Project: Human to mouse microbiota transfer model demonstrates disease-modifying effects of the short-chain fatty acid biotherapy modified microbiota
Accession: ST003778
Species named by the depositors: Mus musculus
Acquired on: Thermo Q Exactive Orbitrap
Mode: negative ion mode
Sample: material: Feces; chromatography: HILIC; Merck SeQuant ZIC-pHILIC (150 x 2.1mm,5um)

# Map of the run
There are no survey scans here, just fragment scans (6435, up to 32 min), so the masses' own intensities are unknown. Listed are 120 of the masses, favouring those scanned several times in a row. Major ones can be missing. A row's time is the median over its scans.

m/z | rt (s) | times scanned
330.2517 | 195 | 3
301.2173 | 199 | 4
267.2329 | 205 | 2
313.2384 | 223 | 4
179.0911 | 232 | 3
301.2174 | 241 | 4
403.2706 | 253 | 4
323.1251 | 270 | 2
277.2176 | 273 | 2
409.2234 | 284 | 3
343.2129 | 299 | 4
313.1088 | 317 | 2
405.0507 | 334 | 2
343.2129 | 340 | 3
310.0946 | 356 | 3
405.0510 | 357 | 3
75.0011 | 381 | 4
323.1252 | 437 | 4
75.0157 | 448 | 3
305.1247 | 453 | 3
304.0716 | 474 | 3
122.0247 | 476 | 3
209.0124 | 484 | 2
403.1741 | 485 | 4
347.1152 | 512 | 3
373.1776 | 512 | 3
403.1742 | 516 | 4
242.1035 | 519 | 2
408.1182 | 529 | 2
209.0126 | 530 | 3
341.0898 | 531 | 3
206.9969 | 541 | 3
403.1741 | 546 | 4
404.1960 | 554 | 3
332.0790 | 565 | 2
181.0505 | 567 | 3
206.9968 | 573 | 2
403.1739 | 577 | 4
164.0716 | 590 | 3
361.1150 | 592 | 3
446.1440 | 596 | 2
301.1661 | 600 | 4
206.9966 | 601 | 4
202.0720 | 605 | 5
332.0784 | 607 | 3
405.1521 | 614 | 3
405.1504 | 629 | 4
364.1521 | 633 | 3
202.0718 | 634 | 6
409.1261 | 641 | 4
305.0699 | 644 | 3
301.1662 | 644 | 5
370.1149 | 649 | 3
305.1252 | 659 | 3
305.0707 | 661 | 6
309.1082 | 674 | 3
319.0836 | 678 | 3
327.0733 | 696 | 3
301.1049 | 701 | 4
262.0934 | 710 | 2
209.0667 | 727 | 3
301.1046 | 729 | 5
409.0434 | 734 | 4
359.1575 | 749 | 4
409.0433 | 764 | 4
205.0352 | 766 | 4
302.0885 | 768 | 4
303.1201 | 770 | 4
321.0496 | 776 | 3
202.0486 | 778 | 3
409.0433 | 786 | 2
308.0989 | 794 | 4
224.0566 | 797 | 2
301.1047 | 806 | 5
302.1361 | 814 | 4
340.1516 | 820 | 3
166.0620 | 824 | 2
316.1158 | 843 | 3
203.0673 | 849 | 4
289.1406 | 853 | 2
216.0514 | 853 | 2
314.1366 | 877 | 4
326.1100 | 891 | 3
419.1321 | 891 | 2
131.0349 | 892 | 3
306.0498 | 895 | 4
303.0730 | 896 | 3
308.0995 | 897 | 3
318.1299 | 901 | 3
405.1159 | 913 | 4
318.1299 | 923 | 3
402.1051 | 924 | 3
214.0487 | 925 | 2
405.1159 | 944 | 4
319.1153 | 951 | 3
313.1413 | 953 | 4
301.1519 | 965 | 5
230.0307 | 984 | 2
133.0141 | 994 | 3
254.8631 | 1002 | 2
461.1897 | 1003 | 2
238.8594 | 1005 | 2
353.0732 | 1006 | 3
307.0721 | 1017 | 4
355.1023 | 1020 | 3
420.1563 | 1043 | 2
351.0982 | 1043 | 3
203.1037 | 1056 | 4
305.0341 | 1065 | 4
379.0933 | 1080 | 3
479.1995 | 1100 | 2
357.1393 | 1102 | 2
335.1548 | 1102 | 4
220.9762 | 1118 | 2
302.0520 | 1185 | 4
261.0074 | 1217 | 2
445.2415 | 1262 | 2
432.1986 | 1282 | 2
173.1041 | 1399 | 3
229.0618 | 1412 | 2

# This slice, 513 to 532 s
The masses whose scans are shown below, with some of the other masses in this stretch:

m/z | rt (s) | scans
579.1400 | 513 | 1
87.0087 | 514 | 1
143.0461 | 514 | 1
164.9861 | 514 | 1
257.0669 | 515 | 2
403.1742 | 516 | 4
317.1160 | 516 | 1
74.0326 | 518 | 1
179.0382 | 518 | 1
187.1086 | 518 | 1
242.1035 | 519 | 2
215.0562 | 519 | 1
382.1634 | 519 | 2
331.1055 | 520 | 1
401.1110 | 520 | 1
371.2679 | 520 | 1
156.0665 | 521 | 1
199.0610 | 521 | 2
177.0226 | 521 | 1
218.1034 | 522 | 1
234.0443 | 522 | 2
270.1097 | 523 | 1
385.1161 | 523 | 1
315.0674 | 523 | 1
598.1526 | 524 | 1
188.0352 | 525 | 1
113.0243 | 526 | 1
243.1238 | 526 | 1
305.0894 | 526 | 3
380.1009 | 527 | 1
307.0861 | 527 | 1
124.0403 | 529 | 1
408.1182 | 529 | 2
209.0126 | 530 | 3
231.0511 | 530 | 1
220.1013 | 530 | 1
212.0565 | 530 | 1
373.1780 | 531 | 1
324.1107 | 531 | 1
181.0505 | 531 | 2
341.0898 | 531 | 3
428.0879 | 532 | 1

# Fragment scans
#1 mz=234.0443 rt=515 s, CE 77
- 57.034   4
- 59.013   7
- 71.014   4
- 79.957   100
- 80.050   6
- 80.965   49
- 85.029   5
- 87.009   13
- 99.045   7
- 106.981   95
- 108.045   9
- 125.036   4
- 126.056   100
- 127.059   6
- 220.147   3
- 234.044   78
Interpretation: Ion formula C8H12NO5S-; adduct and structure open. Estimated probability 1.00.
Peak assignments: 234.044: C8H12NO5S- precursor; 126.056: C6H8NO2- (C2H4O3S lost); 108.045: C6H6NO- (C2H6O4S lost); 106.981: C2H3O3S- (C6H9NO2 lost); 99.045: C5H7O2- (C3H5NO3S lost); 87.009: C3H3O3- (C5H9NO2S lost); 85.029: C4H5O2- (C4H7NO3S lost); 80.965: HO3S- (C8H11NO2 lost); 80.050: C5H6N- (C3H6O5S lost); 59.013: C2H3O2- (C6H9NO3S lost); 57.034: C3H5O- (C5H7NO4S lost)

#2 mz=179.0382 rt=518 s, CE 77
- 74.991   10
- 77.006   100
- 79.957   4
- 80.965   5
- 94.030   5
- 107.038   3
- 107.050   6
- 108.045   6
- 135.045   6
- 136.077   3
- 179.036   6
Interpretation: Likely formula C6H12O4S ([M-H]-, ion C6H11O4S-). Estimated probability 0.75. The spectrum may be mixed.
Peak assignments: 179.036: C6H11O4S- precursor; 80.965: HO3S- (C6H10O lost); 77.006: C2H5OS- (C4H6O3 lost); 74.991: C2H3OS- (C4H8O3 lost)

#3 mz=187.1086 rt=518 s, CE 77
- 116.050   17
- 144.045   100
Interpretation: Likely formula C8H16N2O3 ([M-H]-, ion C8H15N2O3-). Much of the strong signal is not assigned to this ion.

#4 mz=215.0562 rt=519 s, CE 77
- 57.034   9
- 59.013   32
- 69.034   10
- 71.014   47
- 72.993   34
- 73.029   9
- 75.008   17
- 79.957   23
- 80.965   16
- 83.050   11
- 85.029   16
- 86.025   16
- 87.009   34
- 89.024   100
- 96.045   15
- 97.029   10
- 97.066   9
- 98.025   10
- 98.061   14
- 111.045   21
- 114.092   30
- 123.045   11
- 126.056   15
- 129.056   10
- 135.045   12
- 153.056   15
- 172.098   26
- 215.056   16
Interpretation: Likely formula C9H12O6 ([M-H]-, ion C9H11O6-). Estimated probability 0.92.
Peak assignments: 215.056: C9H11O6- precursor; 153.056: C8H9O3- (CH2O3 lost); 135.045: C8H7O2- (CH4O4 lost); 129.056: C6H9O3- (C3H2O3 lost); 123.045: C7H7O2- (C2H4O4 lost); 111.045: C6H7O2- (C3H4O4 lost); 97.066: C6H9O- (C3H2O5 lost); 97.029: C5H5O2- (C4H6O4 lost); 89.024: C3H5O3- (C6H6O3 lost); 87.009: C3H3O3- (C6H8O3 lost); 85.029: C4H5O2- (C5H6O4 lost); 83.050: C5H7O- (C4H4O5 lost); 75.008: C2H3O3- (C7H8O3 lost); 73.029: C3H5O2- (C6H6O4 lost); 72.993: C2HO3- (C7H10O3 lost); 71.014: C3H3O2- (C6H8O4 lost); 69.034: C4H5O- (C5H6O5 lost); 59.013: C2H3O2- (C7H8O4 lost); 57.034: C3H5O- (C6H6O5 lost)

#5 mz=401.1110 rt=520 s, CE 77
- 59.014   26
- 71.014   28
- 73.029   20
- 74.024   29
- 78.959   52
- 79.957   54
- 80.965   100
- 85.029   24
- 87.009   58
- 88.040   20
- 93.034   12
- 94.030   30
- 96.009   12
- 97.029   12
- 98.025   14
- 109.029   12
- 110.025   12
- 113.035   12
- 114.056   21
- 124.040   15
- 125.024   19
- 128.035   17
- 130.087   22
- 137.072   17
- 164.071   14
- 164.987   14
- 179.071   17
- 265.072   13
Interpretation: Low-mass fragments fit 137.072 C7H9N2O-, 130.087 C6H12NO2-, 128.035 C5H6NO3-, 125.024 C6H5O3-, 124.040 C6H6NO2-, 114.056 C5H8NO2-, 113.035 C4H5N2O2-, 110.025 C5H4NO2-, 109.029 C6H5O2-, 98.025 C4H4NO2-, 97.029 C5H5O2-, 96.009 C4H2NO2-, 94.030 C5H4NO-, 93.034 C6H5O-, 88.040 C3H6NO2-, 87.009 C3H3O3-, 85.029 C4H5O2-, 74.024 C2H4NO2-, 73.029 C3H5O2-, 71.014 C3H3O2-, 59.014 C2H3O2-. Often a marker: 74.024 (glycinate); isomers are possible. Formula: undetermined. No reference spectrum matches.

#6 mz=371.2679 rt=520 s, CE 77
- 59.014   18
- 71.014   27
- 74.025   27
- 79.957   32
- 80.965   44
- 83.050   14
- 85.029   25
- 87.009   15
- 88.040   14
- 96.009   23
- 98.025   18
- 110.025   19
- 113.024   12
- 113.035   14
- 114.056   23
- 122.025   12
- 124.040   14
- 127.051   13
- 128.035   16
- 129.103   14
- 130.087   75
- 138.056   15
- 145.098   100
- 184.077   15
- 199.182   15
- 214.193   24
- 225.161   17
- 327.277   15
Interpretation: Low-mass fragments fit 145.098 C6H13N2O2-, 138.056 C7H8NO2-, 130.087 C6H12NO2-, 129.103 C6H13N2O-, 128.035 C5H6NO3-, 127.051 C5H7N2O2-, 124.040 C6H6NO2-, 114.056 C5H8NO2-, 113.035 C4H5N2O2-, 113.024 C5H5O3-, 110.025 C5H4NO2-, 98.025 C4H4NO2-, 96.009 C4H2NO2-, 88.040 C3H6NO2-, 87.009 C3H3O3-, 85.029 C4H5O2-, 83.050 C5H7O-, 74.025 C2H4NO2-, 71.014 C3H3O2-, 59.014 C2H3O2-. Often a marker: 74.025 (glycinate); isomers are possible. Formula: undetermined. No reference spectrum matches. The spectrum may be mixed.

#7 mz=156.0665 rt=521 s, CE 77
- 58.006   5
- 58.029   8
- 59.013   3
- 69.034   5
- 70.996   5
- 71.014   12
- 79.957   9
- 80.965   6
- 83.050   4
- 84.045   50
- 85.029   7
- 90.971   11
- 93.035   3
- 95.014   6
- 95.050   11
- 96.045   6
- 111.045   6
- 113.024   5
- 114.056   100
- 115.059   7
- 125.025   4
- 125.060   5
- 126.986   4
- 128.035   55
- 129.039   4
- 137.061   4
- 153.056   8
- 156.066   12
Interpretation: Ion formula C7H10NO3-; adduct and structure open. May be an in-source fragment. Estimated probability 1.00.
Peak assignments: 156.066: C7H10NO3- precursor; 128.035: C5H6NO3- (C2H4 lost); 125.025: C6H5O3- (CH5N lost); 114.056: C5H8NO2- (C2H2O lost); 113.024: C5H5O3- (C2H5N lost); 111.045: C6H7O2- (CH3NO lost); 96.045: C5H6NO- (C2H4O2 lost); 95.050: C6H7O- (CH3NO2 lost); 95.014: C5H3O2- (C2H7NO lost); 85.029: C4H5O2- (C3H5NO lost); 84.045: C4H6NO- (C3H4O2 lost); 83.050: C5H7O- (C2H3NO2 lost); 71.014: C3H3O2- (C4H7NO lost); 69.034: C4H5O- (C3H5NO2 lost); 58.029: C2H4NO- (C5H6O2 lost)

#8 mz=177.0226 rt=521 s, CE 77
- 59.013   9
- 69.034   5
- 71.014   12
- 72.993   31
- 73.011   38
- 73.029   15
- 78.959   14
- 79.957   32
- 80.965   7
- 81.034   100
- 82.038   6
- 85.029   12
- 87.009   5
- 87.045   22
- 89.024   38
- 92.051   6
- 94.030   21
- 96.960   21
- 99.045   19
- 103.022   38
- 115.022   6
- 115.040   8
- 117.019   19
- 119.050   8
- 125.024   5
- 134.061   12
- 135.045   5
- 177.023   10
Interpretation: Likely formula C6H10O4S ([M-H]-, ion C6H9O4S-). Estimated probability 0.97.
Peak assignments: 177.023: C6H9O4S- precursor; 125.024: C6H5O3-; 117.019: C4H5O4- (C2H4S lost); 115.040: C5H7O3- (CH2OS lost); 115.022: C5H7OS- (CH2O3 lost); 103.022: C4H7OS- (C2H2O3 lost); 99.045: C5H7O2- (CH2O2S lost); 96.960: HO4S- (C6H8 lost); 89.024: C3H5O3- (C3H4OS lost); 87.045: C4H7O2- (C2H2O2S lost); 87.009: C3H3O3- (C3H6OS lost); 85.029: C4H5O2- (C2H4O2S lost); 81.034: C5H5O- (CH4O3S lost); 80.965: HO3S- (C6H8O lost); 73.029: C3H5O2- (C3H4O2S lost); 73.011: C3H5S- (C3H4O4 lost); 72.993: C2HO3- (C4H8OS lost); 71.014: C3H3O2- (C3H6O2S lost); 69.034: C4H5O- (C2H4O3S lost); 59.013: C2H3O2- (C4H6O2S lost)

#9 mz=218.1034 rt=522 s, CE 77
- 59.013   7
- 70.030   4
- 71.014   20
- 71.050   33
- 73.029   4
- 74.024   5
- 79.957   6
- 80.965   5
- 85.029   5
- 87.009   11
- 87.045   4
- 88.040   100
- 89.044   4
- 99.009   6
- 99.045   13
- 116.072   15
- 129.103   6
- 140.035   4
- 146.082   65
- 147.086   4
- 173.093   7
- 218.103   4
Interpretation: [M-H]- of C9H17NO5. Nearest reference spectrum pantothenic acid, CC(C)(CO)C(O)C(=O)NCCC(=O)O; the fit is partial, so an isomer is as likely. Belongs to Organic oxygen compounds / Organooxygen compounds.
Peak assignments: 218.103: C9H16NO5- precursor; 146.082: C6H12NO3- (C3H4O2 lost); 116.072: C5H10NO2- (C4H6O3 lost); 99.045: C5H7O2- (C4H9NO3 lost); 88.040: C3H6NO2- (C6H10O3 lost); 71.050: C4H7O- (C5H9NO4 lost); 71.014: C3H3O2- (C6H13NO3 lost); 59.013: C2H3O2- (C7H13NO3 lost)

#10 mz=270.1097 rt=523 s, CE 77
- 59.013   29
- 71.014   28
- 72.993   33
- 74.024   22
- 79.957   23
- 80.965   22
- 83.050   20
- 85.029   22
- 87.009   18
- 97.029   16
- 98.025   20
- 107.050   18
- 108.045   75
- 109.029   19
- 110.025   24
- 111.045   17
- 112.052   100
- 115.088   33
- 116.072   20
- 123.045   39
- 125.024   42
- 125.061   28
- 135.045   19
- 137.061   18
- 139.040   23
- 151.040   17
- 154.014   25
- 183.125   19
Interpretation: Tentative composition C11H16N3O5-. Estimated probability 0.57. The spectrum may be mixed.
Peak assignments: 154.014: C6H4NO4- (C5H12N2O lost); 151.040: C8H7O3- (C3H9N3O2 lost); 139.040: C7H7O3- (C4H9N3O2 lost); 137.061: C8H9O2- (C3H7N3O3 lost); 135.045: C8H7O2- (C3H9N3O3 lost); 125.061: C7H9O2- (C4H7N3O3 lost); 125.024: C6H5O3- (C5H11N3O2 lost); 123.045: C7H7O2- (C4H9N3O3 lost); 116.072: C5H10NO2- (C6H6N2O3 lost); 115.088: C5H11N2O- (C6H5NO4 lost); 112.052: C4H6N3O- (C7H10O4 lost); 111.045: C6H7O2- (C5H9N3O3 lost); 110.025: C5H4NO2- (C6H12N2O3 lost); 109.029: C6H5O2- (C5H11N3O3 lost); 108.045: C6H6NO- (C5H10N2O4 lost); 107.050: C7H7O- (C4H9N3O4 lost); 98.025: C4H4NO2- (C7H12N2O3 lost); 97.029: C5H5O2- (C6H11N3O3 lost); 87.009: C3H3O3- (C8H13N3O2 lost); 85.029: C4H5O2- (C7H11N3O3 lost); 83.050: C5H7O- (C6H9N3O4 lost); 74.024: C2H4NO2- (C9H12N2O3 lost); 72.993: C2HO3- (C9H15N3O2 lost); 71.014: C3H3O2- (C8H13N3O3 lost); 59.013: C2H3O2-

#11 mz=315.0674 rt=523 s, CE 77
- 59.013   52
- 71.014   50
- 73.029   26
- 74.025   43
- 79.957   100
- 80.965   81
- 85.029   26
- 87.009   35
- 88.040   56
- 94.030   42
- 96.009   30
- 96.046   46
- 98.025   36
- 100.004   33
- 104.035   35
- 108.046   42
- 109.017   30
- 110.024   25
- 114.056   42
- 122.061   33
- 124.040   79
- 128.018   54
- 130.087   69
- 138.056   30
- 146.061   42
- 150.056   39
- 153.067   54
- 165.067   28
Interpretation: Low-mass fragments fit 130.087 C6H12NO2-, 124.040 C6H6NO2-, 122.061 C7H8NO-, 114.056 C5H8NO2-, 110.024 C5H4NO2-, 108.046 C6H6NO-, 104.035 C3H6NO3-, 100.004 C3H2NO3-, 98.025 C4H4NO2-, 96.046 C5H6NO-, 96.009 C4H2NO2-, 94.030 C5H4NO-, 88.040 C3H6NO2-, 87.009 C3H3O3-, 85.029 C4H5O2-, 74.025 C2H4NO2-, 73.029 C3H5O2-, 71.014 C3H3O2-, 59.013 C2H3O2-. Often a marker: 74.025 (glycinate); isomers are possible. Formula: undetermined. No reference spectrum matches. The spectrum may be mixed.

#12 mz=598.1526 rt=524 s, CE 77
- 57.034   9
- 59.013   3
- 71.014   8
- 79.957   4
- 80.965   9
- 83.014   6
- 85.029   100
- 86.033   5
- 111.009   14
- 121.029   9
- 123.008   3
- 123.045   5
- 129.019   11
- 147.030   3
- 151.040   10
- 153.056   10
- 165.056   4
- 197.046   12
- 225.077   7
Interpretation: Low-mass fragments fit 153.056 C8H9O3-, 129.019 C5H5O4-, 111.009 C5H3O3-, 85.029 C4H5O2-, 83.014 C4H3O2-, 71.014 C3H3O2-, 57.034 C3H5O-. Formula: undetermined. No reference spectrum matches.

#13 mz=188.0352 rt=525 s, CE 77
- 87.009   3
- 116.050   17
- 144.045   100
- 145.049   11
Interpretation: Likely formula C10H7NO3 ([M-H]-, ion C10H6NO3-). Estimated probability 0.96.
Peak assignments: 144.045: C9H6NO- (CO2 lost); 116.050: C8H6N- (C2O3 lost)
Ranked candidates for C10H7NO3 [M-H]-: Kynurenic acid, O=C(O)c1cc(=O)c2ccccc2[nH]1, p=13%; 4-oxo-1H-quinoline-5-carboxylic acid, O=C(O)c1cccc2[nH]ccc(=O)c12, p=6%; 4-oxo-1H-quinoline-3-carboxylic acid, O=C(O)c1cnc2ccccc2c1O, p=6%; O=C(O)c1ccc(O)c2ncccc12, p=5%; none of these, p=70%

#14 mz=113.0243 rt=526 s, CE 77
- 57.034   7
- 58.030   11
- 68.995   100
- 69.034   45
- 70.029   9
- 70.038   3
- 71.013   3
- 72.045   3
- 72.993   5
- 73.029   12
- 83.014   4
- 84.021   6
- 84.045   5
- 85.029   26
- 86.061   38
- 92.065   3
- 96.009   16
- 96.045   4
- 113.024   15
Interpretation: Likely formula C5H6O3 ([M-H]-, ion C5H5O3-). Much of the strong signal is not assigned to this ion.

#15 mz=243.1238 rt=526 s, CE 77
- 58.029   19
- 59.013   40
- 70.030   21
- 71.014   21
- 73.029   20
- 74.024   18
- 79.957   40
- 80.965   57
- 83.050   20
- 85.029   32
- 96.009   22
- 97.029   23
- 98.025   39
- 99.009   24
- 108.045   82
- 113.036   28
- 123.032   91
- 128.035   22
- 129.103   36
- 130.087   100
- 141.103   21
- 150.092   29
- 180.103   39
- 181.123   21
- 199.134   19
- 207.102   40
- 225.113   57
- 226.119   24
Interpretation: Likely formula C12H20O5 ([M-H]-, ion C12H19O5-). Much of the strong signal is not assigned to this ion. The spectrum may be mixed.

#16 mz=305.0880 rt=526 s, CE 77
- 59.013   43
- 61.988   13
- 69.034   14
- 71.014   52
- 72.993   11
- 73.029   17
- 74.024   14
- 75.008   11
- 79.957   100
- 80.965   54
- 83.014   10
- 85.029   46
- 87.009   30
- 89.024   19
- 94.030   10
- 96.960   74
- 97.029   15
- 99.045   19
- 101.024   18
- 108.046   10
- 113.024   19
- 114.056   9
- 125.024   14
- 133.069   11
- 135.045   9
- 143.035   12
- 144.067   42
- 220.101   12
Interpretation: Formula candidates: C13H21O4S2- 0.61. If C13H21O4S2-: peaks explained: 143.035 C6H7O4-, 135.045 C8H7O2-, 133.069 C6H13OS-, 125.024 C6H5O3-, 113.024 C5H5O3-, 101.024 C4H5O3-, 99.045 C5H7O2-, 97.029 C5H5O2-, 96.960 HO4S-, 89.024 C3H5O3-, 87.009 C3H3O3-, 85.029 C4H5O2-, 83.014 C4H3O2-, 80.965 HO3S-, 75.008 C2H3O3-, 73.029 C3H5O2-, 72.993 C2HO3-, 71.014 C3H3O2-, 69.034 C4H5O-, 59.013 C2H3O2-. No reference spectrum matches.

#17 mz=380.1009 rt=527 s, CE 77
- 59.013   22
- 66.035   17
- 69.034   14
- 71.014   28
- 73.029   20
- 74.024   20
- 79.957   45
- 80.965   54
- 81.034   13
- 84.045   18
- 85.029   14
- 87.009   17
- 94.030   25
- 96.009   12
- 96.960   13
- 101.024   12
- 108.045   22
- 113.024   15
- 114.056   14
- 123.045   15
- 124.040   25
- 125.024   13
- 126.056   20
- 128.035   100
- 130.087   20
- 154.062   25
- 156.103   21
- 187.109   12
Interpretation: Low-mass fragments fit 156.103 C8H14NO2-, 154.062 C6H8N3O2-, 130.087 C6H12NO2-, 128.035 C5H6NO3-, 126.056 C6H8NO2-, 125.024 C6H5O3-, 124.040 C6H6NO2-, 123.045 C7H7O2-, 114.056 C5H8NO2-, 113.024 C5H5O3-, 108.045 C6H6NO-, 101.024 C4H5O3-, 96.009 C4H2NO2-, 94.030 C5H4NO-, 87.009 C3H3O3-, 85.029 C4H5O2-, 84.045 C4H6NO-, 81.034 C5H5O-, 74.024 C2H4NO2-, 73.029 C3H5O2-, 71.014 C3H3O2-, 69.034 C4H5O-, 66.035 C4H4N-, 59.013 C2H3O2-. Often a marker: 74.024 (glycinate); isomers are possible. Formula candidates: C14H22NO9S- 0.38. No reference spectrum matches.

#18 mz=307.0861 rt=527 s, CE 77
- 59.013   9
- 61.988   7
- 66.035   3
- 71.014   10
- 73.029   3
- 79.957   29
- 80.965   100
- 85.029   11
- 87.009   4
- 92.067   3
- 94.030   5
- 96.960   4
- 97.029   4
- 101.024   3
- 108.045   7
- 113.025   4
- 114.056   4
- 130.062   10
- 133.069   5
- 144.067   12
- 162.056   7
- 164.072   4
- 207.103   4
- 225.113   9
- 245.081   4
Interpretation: Tentative composition C12H19O7S-. The call may need more than this one scan. Estimated probability 0.54.
Peak assignments: 225.113: C12H17O4- (H2O3S lost); 207.103: C12H15O3-; 133.069: C6H13OS- (C6H6O6 lost); 113.025: C5H5O3- (C7H14O4S lost); 97.029: C5H5O2-; 87.009: C3H3O3-; 85.029: C4H5O2-; 80.965: HO3S-; 71.014: C3H3O2-; 59.013: C2H3O2-
Ranked candidates for C12H20O7S [M-H]-: 11-sulfooxy-9,10-dihydrojasmonic acid, CC(CCCC1C(=O)CCC1CC(=O)O)OS(=O)(=O)O, p=7%; 12-sulfooxy-9,10-dihydrojasmonic acid, O=C(O)CC1CCC(=O)C1CCCCCOS(=O)(=O)O, p=3%; none of these, p=90%

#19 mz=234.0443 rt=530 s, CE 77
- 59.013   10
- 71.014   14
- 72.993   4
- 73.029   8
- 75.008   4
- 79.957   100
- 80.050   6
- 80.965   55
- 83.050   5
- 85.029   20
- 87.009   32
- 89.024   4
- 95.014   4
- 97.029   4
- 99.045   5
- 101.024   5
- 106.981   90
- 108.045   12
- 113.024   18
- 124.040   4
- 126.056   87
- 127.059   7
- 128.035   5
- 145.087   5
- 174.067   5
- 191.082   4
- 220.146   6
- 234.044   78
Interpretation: Ion formula C8H12NO5S-; adduct and structure open. Estimated probability 1.00.
Peak assignments: 234.044: C8H12NO5S- precursor; 128.035: C5H6NO3- (C3H6O2S lost); 126.056: C6H8NO2- (C2H4O3S lost); 124.040: C6H6NO2- (C2H6O3S lost); 113.024: C5H5O3- (C3H7NO2S lost); 108.045: C6H6NO- (C2H6O4S lost); 106.981: C2H3O3S- (C6H9NO2 lost); 101.024: C4H5O3- (C4H7NO2S lost); 99.045: C5H7O2- (C3H5NO3S lost); 97.029: C5H5O2- (C3H7NO3S lost); 95.014: C5H3O2- (C3H9NO3S lost); 89.024: C3H5O3- (C5H7NO2S lost); 87.009: C3H3O3- (C5H9NO2S lost); 85.029: C4H5O2- (C4H7NO3S lost); 83.050: C5H7O- (C3H5NO4S lost); 80.965: HO3S- (C8H11NO2 lost); 80.050: C5H6N- (C3H6O5S lost); 75.008: C2H3O3- (C6H9NO2S lost); 73.029: C3H5O2- (C5H7NO3S lost); 72.993: C2HO3- (C6H11NO2S lost); 71.014: C3H3O2- (C5H9NO3S lost); 59.013: C2H3O2- (C6H9NO3S lost)

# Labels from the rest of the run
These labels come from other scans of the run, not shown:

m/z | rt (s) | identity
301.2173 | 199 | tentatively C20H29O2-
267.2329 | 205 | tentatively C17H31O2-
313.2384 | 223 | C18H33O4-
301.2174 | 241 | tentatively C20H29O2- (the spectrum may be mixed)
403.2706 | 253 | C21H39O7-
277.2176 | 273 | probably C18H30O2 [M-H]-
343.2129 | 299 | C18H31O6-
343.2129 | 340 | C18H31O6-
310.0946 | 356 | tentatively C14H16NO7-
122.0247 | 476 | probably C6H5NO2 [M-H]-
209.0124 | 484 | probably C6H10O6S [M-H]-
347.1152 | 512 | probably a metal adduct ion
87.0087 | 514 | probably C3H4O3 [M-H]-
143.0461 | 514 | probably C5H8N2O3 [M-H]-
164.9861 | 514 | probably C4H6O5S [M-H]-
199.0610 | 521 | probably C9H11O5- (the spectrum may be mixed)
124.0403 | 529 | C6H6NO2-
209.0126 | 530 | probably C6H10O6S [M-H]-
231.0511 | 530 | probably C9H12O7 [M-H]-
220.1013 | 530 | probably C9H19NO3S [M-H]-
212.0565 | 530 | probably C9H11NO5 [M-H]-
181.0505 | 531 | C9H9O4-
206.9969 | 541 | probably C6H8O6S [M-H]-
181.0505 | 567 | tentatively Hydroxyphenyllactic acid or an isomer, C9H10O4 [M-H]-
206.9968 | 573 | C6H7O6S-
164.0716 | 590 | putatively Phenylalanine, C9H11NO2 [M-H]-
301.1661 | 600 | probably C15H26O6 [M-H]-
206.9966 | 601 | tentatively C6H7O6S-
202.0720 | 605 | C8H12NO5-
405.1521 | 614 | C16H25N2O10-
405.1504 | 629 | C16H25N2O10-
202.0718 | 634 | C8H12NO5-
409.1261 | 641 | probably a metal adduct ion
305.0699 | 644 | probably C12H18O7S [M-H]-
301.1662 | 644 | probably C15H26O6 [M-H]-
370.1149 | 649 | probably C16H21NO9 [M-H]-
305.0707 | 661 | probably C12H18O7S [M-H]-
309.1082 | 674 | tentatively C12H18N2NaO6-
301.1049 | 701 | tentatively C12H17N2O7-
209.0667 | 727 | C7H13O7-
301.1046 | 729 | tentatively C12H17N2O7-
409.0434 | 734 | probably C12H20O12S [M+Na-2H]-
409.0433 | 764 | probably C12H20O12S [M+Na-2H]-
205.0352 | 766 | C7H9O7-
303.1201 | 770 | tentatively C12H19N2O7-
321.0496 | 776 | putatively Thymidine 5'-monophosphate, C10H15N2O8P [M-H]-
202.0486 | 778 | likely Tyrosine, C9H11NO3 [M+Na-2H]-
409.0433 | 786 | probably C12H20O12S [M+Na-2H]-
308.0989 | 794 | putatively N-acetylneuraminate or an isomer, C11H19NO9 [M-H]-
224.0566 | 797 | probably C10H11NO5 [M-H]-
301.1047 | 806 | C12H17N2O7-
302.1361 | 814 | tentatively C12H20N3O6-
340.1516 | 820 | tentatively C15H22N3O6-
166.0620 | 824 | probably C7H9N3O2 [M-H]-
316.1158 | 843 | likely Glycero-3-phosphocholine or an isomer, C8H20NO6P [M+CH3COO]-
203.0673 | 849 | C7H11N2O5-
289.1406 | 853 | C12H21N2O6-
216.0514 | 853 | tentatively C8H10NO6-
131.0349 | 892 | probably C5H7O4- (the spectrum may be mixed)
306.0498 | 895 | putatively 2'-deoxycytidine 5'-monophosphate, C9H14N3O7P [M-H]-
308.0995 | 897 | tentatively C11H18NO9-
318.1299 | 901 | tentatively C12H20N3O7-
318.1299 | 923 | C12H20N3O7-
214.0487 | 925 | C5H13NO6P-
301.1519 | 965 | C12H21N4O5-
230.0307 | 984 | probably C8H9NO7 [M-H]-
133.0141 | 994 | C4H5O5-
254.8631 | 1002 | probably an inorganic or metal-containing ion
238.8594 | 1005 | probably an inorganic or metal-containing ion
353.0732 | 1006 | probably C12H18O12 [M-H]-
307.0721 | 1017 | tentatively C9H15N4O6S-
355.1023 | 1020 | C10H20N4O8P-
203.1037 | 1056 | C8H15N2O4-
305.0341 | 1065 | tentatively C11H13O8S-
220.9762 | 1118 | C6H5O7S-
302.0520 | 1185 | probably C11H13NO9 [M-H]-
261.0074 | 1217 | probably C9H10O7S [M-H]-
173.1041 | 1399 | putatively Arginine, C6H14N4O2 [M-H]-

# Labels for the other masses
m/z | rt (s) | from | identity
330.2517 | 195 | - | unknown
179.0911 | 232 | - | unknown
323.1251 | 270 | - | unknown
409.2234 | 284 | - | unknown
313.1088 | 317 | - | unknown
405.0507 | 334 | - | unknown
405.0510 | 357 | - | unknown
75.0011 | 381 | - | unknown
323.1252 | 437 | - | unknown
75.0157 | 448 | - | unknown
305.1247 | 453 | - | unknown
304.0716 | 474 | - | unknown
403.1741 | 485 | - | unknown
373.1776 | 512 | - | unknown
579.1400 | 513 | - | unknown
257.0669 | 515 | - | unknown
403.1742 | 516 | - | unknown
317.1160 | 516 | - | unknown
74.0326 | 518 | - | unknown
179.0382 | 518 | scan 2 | probably C6H12O4S [M-H]- (the spectrum may be mixed)
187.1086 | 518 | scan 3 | probably C8H16N2O3 [M-H]- (the spectrum may be mixed)
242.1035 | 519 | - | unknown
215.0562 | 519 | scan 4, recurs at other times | probably C9H12O6 [M-H]- (perhaps background, or a peak's tail)
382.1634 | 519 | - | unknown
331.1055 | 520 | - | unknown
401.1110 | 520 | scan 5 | unknown
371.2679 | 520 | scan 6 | unknown
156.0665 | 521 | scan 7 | C7H10NO3-
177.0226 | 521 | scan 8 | probably C6H10O4S [M-H]-
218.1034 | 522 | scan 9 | tentatively pantothenic acid or an isomer, C9H17NO5 [M-H]-
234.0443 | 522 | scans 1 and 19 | C8H12NO5S-
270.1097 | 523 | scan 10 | tentatively C11H16N3O5- (the spectrum may be mixed)
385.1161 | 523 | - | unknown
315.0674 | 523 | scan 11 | unknown
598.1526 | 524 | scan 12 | unknown
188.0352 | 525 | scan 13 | probably C10H7NO3 [M-H]-
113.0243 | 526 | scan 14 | probably C5H6O3 [M-H]- (the spectrum may be mixed)
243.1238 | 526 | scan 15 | probably C12H20O5 [M-H]- (the spectrum may be mixed)
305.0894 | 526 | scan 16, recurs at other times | unknown (perhaps background, or a peak's tail)
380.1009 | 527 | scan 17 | unknown
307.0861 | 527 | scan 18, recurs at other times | tentatively C12H19O7S- (perhaps background, or a peak's tail)
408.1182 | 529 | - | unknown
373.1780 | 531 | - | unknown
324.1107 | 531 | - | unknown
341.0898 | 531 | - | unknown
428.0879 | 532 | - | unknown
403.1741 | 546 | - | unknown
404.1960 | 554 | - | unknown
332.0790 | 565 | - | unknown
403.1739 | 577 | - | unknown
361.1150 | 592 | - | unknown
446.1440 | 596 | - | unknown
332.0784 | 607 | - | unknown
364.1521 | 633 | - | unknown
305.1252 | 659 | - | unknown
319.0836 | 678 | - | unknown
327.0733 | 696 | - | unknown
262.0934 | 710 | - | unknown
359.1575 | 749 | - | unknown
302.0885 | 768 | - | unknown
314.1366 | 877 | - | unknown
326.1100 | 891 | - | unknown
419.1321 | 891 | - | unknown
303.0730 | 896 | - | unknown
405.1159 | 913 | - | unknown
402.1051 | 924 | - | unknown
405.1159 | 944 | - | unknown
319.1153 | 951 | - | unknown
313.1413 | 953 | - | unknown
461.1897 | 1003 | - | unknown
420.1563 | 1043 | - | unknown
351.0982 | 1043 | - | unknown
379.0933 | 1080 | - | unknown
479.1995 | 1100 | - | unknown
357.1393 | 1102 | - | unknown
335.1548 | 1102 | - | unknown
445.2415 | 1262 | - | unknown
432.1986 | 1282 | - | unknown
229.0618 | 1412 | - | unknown